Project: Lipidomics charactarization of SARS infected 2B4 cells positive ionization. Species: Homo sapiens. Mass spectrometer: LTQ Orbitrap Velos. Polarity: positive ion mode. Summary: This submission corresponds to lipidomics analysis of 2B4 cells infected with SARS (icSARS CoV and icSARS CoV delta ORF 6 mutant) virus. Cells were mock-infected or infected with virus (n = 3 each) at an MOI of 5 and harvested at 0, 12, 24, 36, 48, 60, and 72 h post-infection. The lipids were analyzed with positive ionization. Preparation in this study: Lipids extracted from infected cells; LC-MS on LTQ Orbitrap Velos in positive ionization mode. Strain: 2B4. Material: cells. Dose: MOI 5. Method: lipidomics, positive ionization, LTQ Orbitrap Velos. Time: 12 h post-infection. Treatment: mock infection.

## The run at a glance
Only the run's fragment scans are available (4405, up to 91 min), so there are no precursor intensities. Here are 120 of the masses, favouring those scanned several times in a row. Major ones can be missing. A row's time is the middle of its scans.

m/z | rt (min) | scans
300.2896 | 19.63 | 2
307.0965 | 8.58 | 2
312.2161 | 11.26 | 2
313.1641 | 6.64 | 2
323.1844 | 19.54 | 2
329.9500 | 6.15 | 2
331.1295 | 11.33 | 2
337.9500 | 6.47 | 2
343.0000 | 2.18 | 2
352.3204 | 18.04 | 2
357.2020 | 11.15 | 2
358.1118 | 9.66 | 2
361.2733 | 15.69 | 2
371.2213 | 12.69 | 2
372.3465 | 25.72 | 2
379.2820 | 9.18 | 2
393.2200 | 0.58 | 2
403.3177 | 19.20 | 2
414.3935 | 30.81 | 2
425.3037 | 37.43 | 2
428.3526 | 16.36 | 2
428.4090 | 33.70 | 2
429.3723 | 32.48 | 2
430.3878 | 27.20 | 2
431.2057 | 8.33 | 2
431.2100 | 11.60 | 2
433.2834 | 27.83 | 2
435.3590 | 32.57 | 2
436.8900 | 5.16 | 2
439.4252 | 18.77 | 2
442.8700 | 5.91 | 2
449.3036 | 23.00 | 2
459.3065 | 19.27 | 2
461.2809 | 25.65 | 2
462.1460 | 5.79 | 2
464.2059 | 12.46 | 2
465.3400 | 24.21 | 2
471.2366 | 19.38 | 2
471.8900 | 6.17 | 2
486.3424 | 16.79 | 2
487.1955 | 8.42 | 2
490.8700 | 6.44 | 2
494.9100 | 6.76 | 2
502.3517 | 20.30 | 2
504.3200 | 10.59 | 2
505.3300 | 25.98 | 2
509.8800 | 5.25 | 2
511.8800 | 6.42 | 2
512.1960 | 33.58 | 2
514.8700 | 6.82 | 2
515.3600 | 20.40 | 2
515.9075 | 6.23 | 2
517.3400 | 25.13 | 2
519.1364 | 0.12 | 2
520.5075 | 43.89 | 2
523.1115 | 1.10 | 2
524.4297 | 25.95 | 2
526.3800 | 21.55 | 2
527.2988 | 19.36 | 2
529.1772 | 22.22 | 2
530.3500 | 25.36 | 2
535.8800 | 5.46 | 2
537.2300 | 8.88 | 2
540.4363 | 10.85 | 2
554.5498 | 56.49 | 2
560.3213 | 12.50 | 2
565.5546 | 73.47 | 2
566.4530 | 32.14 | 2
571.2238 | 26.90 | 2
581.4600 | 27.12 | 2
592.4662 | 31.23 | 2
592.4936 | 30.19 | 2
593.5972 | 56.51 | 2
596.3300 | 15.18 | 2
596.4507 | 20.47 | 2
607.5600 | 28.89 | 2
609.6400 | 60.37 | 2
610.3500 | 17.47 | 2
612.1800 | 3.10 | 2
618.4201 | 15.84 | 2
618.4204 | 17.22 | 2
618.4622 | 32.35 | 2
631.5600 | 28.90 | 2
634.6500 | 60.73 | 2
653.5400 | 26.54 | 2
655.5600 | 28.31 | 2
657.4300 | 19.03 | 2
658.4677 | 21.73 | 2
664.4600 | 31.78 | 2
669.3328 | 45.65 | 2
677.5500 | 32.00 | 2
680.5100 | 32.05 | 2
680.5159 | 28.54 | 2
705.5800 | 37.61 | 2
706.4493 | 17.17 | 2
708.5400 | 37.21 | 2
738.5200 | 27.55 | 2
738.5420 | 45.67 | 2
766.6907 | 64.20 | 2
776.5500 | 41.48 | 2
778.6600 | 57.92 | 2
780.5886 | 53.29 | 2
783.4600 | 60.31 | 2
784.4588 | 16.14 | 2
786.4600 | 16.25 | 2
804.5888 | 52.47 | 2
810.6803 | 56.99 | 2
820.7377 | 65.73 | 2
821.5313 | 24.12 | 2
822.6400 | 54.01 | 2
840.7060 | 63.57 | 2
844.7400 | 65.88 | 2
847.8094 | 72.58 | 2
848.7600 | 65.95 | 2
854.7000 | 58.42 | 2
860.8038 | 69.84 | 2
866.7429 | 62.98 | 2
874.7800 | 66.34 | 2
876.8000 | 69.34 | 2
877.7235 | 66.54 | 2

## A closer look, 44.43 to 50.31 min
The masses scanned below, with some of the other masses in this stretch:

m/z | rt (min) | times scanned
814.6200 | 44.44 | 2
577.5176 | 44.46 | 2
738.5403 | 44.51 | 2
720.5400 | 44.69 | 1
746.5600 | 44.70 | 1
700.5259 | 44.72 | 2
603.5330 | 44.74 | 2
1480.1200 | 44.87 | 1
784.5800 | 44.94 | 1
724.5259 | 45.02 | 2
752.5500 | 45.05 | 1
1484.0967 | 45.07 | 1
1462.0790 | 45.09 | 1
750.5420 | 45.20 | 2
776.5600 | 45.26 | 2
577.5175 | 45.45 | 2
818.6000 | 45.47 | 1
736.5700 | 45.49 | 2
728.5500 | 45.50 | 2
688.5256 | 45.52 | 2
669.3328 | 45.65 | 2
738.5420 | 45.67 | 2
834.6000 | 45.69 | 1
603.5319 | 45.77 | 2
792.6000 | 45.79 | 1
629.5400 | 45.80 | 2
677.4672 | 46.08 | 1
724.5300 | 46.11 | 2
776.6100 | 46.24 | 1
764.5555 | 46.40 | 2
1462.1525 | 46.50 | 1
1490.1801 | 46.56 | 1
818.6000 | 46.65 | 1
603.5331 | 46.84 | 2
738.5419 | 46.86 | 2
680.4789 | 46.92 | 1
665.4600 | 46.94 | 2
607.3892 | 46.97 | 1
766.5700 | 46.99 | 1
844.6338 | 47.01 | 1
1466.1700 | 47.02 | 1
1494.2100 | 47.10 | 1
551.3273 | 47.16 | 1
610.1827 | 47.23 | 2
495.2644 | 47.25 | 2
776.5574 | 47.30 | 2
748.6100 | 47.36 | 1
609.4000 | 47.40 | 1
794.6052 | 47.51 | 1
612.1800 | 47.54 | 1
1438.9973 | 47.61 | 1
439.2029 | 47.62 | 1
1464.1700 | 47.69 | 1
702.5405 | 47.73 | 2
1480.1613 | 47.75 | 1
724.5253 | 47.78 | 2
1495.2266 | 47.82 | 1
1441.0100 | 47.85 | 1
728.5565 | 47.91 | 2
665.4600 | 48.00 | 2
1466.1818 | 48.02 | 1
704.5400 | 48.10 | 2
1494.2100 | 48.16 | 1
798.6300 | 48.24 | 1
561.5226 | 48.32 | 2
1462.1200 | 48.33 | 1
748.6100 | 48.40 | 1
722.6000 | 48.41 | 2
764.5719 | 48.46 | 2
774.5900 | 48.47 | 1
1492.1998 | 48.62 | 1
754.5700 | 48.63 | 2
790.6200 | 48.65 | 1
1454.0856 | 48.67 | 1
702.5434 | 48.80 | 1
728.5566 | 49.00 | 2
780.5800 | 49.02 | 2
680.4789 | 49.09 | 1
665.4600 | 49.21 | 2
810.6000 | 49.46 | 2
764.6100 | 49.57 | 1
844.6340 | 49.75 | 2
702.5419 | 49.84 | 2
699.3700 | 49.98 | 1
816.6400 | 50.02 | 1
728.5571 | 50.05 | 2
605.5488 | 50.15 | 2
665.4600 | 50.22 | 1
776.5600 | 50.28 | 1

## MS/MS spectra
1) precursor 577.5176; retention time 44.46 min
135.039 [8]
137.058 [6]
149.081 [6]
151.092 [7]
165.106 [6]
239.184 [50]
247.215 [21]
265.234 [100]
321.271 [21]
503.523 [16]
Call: Composition C37H69O4+; not identified further. A better scan would help confirm this. Much of the strong signal is not assigned to this ion.

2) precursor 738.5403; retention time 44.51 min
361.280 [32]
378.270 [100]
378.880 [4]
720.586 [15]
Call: Best ion formula, uncertain: C42H77NO7P+.

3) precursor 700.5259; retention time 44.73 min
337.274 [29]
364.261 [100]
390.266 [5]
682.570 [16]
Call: Composition C39H75NO7P+; not identified further.
Peak formulas, by exact mass: 337.274: C21H37O3+; 364.261: C18H39NO4P+

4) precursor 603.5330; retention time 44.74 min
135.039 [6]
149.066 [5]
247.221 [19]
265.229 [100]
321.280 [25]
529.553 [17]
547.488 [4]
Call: Composition C39H71O4+; not identified further. A better scan would help confirm this. Much of the strong signal is not assigned to this ion.

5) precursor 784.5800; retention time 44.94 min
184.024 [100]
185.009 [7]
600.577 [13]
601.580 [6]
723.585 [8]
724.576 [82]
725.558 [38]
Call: A weak lead: PC 36:3, C44H82NO8P, [M+H]+. A better scan would help confirm this.
Peak formulas, by exact mass: 184.024: C7H6NO5+; 724.576: C43H81O6P+•

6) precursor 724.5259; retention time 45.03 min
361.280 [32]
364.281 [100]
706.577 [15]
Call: Best ion formula, uncertain: C41H75NO7P+.

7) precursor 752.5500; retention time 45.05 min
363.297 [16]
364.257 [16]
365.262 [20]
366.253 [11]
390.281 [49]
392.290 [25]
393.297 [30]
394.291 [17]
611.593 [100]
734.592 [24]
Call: Best ion formula, uncertain: C43H77NO7P+. The selected precursor is its M+2 isotope peak.

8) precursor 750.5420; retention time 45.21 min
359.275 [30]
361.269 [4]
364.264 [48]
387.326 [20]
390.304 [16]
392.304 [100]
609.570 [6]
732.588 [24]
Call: Best ion formula, uncertain: C43H77NO7P+. A better scan would help confirm this.
Peak formulas, by exact mass: 364.264: C25H34NO+; 387.326: C26H43O2+

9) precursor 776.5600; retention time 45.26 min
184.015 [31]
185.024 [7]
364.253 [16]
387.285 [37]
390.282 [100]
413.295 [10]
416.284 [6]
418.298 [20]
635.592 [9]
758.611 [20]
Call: Best ion formula, uncertain: C45H79NO7P+. A better scan would help confirm this.

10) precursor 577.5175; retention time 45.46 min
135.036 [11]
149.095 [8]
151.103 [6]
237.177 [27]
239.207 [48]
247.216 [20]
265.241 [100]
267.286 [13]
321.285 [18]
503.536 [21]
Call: Composition C37H69O4+; not identified further. A better scan would help confirm this. Much of the strong signal is not assigned to this ion.

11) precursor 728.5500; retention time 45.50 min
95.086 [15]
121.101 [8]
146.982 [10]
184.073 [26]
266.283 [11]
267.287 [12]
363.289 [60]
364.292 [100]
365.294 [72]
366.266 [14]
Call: Fragments with one fitting formula: 121.101 C9H13+, 95.086 C7H11+. No formula scored well. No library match.

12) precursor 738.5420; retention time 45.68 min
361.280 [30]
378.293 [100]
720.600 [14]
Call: Best ion formula, uncertain: C42H77NO7P+. A better scan would help confirm this.

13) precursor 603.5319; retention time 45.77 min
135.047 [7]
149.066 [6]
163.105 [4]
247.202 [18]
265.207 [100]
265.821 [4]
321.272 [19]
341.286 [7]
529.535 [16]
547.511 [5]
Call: Composition C39H71O4+; not identified further. A better scan would help confirm this. Much of the strong signal is not assigned to this ion.

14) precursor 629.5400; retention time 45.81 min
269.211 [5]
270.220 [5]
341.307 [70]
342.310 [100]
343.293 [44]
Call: Best ion formula, uncertain: C41H71O4+. The selected precursor is its M+2 isotope peak.

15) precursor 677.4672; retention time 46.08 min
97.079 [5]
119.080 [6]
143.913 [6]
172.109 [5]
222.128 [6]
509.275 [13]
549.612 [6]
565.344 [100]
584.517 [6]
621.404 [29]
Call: Mass differences fit C4H8 to 621.404. Tentative formulas, best first: C45H61N2O3+ 0.14. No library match.

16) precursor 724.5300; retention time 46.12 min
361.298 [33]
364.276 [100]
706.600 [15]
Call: Best ion formula, uncertain: C41H75NO7P+. A better scan would help confirm this.
Peak formulas, by exact mass: 361.298: C23H39NO2+•

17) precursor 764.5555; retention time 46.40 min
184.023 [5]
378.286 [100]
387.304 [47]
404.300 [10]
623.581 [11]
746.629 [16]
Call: Best ion formula, uncertain: C44H79NO7P+. A better scan would help confirm this.

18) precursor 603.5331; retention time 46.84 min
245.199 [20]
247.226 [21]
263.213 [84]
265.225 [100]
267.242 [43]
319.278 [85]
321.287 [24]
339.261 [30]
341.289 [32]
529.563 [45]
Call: Best ion formula, uncertain: C39H71O4+. Much of the strong signal is not assigned to this ion.

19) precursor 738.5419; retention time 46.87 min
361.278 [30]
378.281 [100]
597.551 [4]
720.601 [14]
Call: Best ion formula, uncertain: C42H77NO7P+. A better scan would help confirm this.

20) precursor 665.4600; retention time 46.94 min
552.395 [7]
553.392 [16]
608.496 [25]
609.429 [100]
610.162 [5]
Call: Best ion formula, uncertain: C42H64O4P+. The selected precursor is its M+2 isotope peak.

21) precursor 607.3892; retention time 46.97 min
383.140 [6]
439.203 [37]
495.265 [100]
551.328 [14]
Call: C38H56O4P+; most likely C38H55O4P as [M+H]+. No structure assigned. Class: Organic phosphoric acids and derivatives.
Peak formulas, by exact mass: 383.140: C22H24O4P+; 439.203: C26H32O4P+; 495.265: C30H40O4P+; 551.328: C34H48O4P+ (C4H8 lost)
Structure candidates for C38H55O4P [M+H]+, most likely first: CC(C)(C)c1ccc(OP(=O)(Oc2ccc(C(C)(C)C)cc2C(C)(C)C)Oc2ccc(C(C)(C)C)cc2C(C)(C)C)cc1 (in silico) 0.16; (2-tert-butylphenyl) bis(2,4-ditert-butylphenyl) phosphate, CC(C)(C)c1ccc(OP(=O)(Oc2ccccc2C(C)(C)C)Oc2ccc(C(C)(C)C)cc2C(C)(C)C)c(C(C)(C)C)c1 0.04; something else 0.80

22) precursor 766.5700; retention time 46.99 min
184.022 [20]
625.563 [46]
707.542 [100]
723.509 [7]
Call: Best ion formula, uncertain: C44H81NO7P+. A better scan would help confirm this.

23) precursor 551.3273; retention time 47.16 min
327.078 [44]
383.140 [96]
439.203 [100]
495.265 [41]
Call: Tentatively bis(2,4-ditert-butylphenyl) phenyl phosphate, CC(C)(C)c1ccc(OP(=O)(Oc2ccccc2)Oc2ccc(C(C)(C)C)cc2C(C)(C)C)c(C(C)(C)C)c1 or a related isomer (C34H47O4P, [M+H]+).
Peak formulas, by exact mass: 327.078: C18H16O4P+; 383.140: C22H24O4P+; 439.203: C26H32O4P+; 495.265: C30H40O4P+ (C4H8 lost)
Structure candidates for C34H47O4P [M+H]+, most likely first: bis(2,4-ditert-butylphenyl) phenyl phosphate, CC(C)(C)c1ccc(OP(=O)(Oc2ccccc2)Oc2ccc(C(C)(C)C)cc2C(C)(C)C)c(C(C)(C)C)c1 0.34; something else 0.66

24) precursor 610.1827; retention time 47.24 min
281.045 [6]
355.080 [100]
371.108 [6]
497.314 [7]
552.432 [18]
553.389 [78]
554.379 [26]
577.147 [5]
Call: Reads as siloxane background ion. A better scan would help confirm this.

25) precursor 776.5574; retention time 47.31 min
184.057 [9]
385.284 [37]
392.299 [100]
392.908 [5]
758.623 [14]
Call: Best ion formula, uncertain: C45H79NO7P+. A better scan would help confirm this.

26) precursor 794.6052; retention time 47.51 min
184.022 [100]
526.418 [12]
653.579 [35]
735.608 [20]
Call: Best ion formula, uncertain: C46H85NO7P+.

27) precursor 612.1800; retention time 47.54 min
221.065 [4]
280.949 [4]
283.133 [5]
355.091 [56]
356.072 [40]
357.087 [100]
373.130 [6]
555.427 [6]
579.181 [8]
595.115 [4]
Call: Reads as siloxane background ion. A better scan would help confirm this.

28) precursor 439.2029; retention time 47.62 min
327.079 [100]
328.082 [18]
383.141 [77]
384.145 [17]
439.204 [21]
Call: C26H32O4P+; most likely C26H31O4P as [M+H]+. No structure assigned.
Peak formulas, by exact mass: 327.079: C18H16O4P+; 383.141: C22H24O4P+ (C4H8 lost); 439.204: C26H32O4P+ precursor

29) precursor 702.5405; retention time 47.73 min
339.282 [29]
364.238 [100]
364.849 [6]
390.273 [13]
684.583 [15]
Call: Best ion formula, uncertain: C39H77NO7P+. Class: Glycerophospholipids. A better scan would help confirm this.

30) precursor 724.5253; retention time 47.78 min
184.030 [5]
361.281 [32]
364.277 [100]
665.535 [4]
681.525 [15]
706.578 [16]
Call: Best ion formula, uncertain: C41H75NO7P+. Class: Glycerophospholipids. A better scan would help confirm this.

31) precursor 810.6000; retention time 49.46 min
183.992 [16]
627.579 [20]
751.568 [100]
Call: Composition C46H85NO8P+; not identified further. A better scan would help confirm this.

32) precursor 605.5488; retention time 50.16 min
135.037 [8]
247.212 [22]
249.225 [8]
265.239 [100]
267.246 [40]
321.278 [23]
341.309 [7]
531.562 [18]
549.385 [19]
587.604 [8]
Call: Composition C39H73O4+; not identified further. A better scan would help confirm this. Much of the strong signal is not assigned to this ion.

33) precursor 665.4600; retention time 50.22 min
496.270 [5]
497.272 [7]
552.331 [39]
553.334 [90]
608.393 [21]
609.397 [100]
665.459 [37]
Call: Mass differences fit C4H8 to 609.397. Tentative formulas, best first: C38H65O9+ 0.55. Top candidate: [M+H]+ of C38H64O9. Assuming C38H65O9+: assigned product ions: 609.397 C34H57O9+, 553.334 C30H49O9+, 497.272 C26H41O9+. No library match.

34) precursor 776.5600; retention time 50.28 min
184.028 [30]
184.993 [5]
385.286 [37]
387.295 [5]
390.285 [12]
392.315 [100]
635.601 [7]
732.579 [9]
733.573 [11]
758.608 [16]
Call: Best ion formula, uncertain: C45H79NO7P+. A better scan would help confirm this.
Peak formulas, by exact mass: 184.028: C8H9O3P+•; 385.286: C22H42O3P+; 392.315: C24H42NO3+

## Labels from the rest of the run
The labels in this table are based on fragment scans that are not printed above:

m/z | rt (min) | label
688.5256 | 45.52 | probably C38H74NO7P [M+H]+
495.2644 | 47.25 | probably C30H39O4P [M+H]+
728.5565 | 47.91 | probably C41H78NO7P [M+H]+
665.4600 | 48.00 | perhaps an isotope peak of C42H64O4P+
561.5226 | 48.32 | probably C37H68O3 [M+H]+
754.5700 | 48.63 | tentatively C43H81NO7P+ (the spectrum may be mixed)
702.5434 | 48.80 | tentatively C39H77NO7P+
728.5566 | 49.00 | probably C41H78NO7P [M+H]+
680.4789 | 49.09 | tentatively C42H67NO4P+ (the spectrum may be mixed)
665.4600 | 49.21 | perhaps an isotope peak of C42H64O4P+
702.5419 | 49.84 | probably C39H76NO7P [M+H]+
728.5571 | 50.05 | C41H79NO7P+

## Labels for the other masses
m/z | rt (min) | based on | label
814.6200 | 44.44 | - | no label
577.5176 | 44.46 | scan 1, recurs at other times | probably C37H69O4+ (the spectrum may be mixed) (perhaps background, or a peak's tail)
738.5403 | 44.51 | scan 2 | tentatively C42H77NO7P+
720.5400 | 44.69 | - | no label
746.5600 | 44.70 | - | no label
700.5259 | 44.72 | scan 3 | C39H75NO7P+
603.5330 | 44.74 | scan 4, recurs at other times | probably C39H71O4+ (the spectrum may be mixed) (perhaps background, or a peak's tail)
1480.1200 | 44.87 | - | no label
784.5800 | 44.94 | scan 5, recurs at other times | tentatively PC 36:3, C44H82NO8P [M+H]+ (perhaps background, or a peak's tail)
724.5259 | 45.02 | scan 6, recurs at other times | tentatively C41H75NO7P+ (perhaps background, or a peak's tail)
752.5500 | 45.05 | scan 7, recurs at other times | perhaps an isotope peak of C43H77NO7P+ (perhaps background, or a peak's tail)
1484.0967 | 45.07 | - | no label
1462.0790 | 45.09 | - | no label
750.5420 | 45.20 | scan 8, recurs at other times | tentatively C43H77NO7P+ (perhaps background, or a peak's tail)
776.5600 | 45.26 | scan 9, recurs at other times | tentatively C45H79NO7P+ (perhaps background, or a peak's tail)
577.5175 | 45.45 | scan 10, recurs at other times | probably C37H69O4+ (the spectrum may be mixed) (perhaps background, or a peak's tail)
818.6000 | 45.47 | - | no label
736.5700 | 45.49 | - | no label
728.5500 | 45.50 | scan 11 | no label
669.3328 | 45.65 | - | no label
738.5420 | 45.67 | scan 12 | tentatively C42H77NO7P+
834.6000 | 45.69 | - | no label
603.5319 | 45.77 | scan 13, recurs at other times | probably C39H71O4+ (the spectrum may be mixed) (perhaps background, or a peak's tail)
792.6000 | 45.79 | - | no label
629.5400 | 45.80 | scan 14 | perhaps an isotope peak of C41H71O4+
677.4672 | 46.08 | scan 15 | no label
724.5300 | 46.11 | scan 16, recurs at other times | tentatively C41H75NO7P+ (perhaps background, or a peak's tail)
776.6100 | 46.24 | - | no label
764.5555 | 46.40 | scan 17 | tentatively C44H79NO7P+
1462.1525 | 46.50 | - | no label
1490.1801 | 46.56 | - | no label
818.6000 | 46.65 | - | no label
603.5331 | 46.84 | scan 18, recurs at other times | tentatively C39H71O4+ (the spectrum may be mixed) (perhaps background, or a peak's tail)
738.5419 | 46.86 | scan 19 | tentatively C42H77NO7P+
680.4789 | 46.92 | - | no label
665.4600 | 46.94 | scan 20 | perhaps an isotope peak of C42H64O4P+
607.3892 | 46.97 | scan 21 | probably C38H55O4P [M+H]+
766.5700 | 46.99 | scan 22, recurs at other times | tentatively C44H81NO7P+ (perhaps background, or a peak's tail)
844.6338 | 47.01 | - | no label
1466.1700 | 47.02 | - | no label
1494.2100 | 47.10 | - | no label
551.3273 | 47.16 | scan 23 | tentatively bis(2,4-ditert-butylphenyl) phenyl phosphate or an isomer, C34H47O4P [M+H]+, usually a lab contaminant
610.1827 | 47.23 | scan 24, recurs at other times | probably a siloxane background ion (perhaps background, or a peak's tail)
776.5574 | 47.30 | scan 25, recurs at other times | tentatively C45H79NO7P+ (perhaps background, or a peak's tail)
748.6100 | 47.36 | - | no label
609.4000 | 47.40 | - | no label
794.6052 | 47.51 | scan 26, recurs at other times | tentatively C46H85NO7P+ (perhaps background, or a peak's tail)
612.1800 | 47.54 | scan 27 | probably a siloxane background ion
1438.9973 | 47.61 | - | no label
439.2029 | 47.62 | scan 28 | probably C26H31O4P [M+H]+
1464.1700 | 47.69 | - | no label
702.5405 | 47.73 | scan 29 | tentatively C39H77NO7P+
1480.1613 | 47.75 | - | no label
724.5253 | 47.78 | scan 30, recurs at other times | tentatively C41H75NO7P+ (perhaps background, or a peak's tail)
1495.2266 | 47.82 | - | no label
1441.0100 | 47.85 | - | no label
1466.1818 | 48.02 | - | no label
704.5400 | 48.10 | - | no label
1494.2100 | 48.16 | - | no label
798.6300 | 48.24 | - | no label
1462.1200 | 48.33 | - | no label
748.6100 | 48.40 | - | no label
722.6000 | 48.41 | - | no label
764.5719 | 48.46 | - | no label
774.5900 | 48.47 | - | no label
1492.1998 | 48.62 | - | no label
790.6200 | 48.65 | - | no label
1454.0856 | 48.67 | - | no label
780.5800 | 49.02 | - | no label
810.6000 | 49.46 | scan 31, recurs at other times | probably C46H85NO8P+ (perhaps background, or a peak's tail)
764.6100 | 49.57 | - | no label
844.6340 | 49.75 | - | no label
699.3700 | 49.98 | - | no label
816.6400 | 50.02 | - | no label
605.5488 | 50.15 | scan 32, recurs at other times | probably C39H73O4+ (the spectrum may be mixed) (perhaps background, or a peak's tail)
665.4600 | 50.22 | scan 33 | no label
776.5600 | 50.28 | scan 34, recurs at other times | tentatively C45H79NO7P+ (perhaps background, or a peak's tail)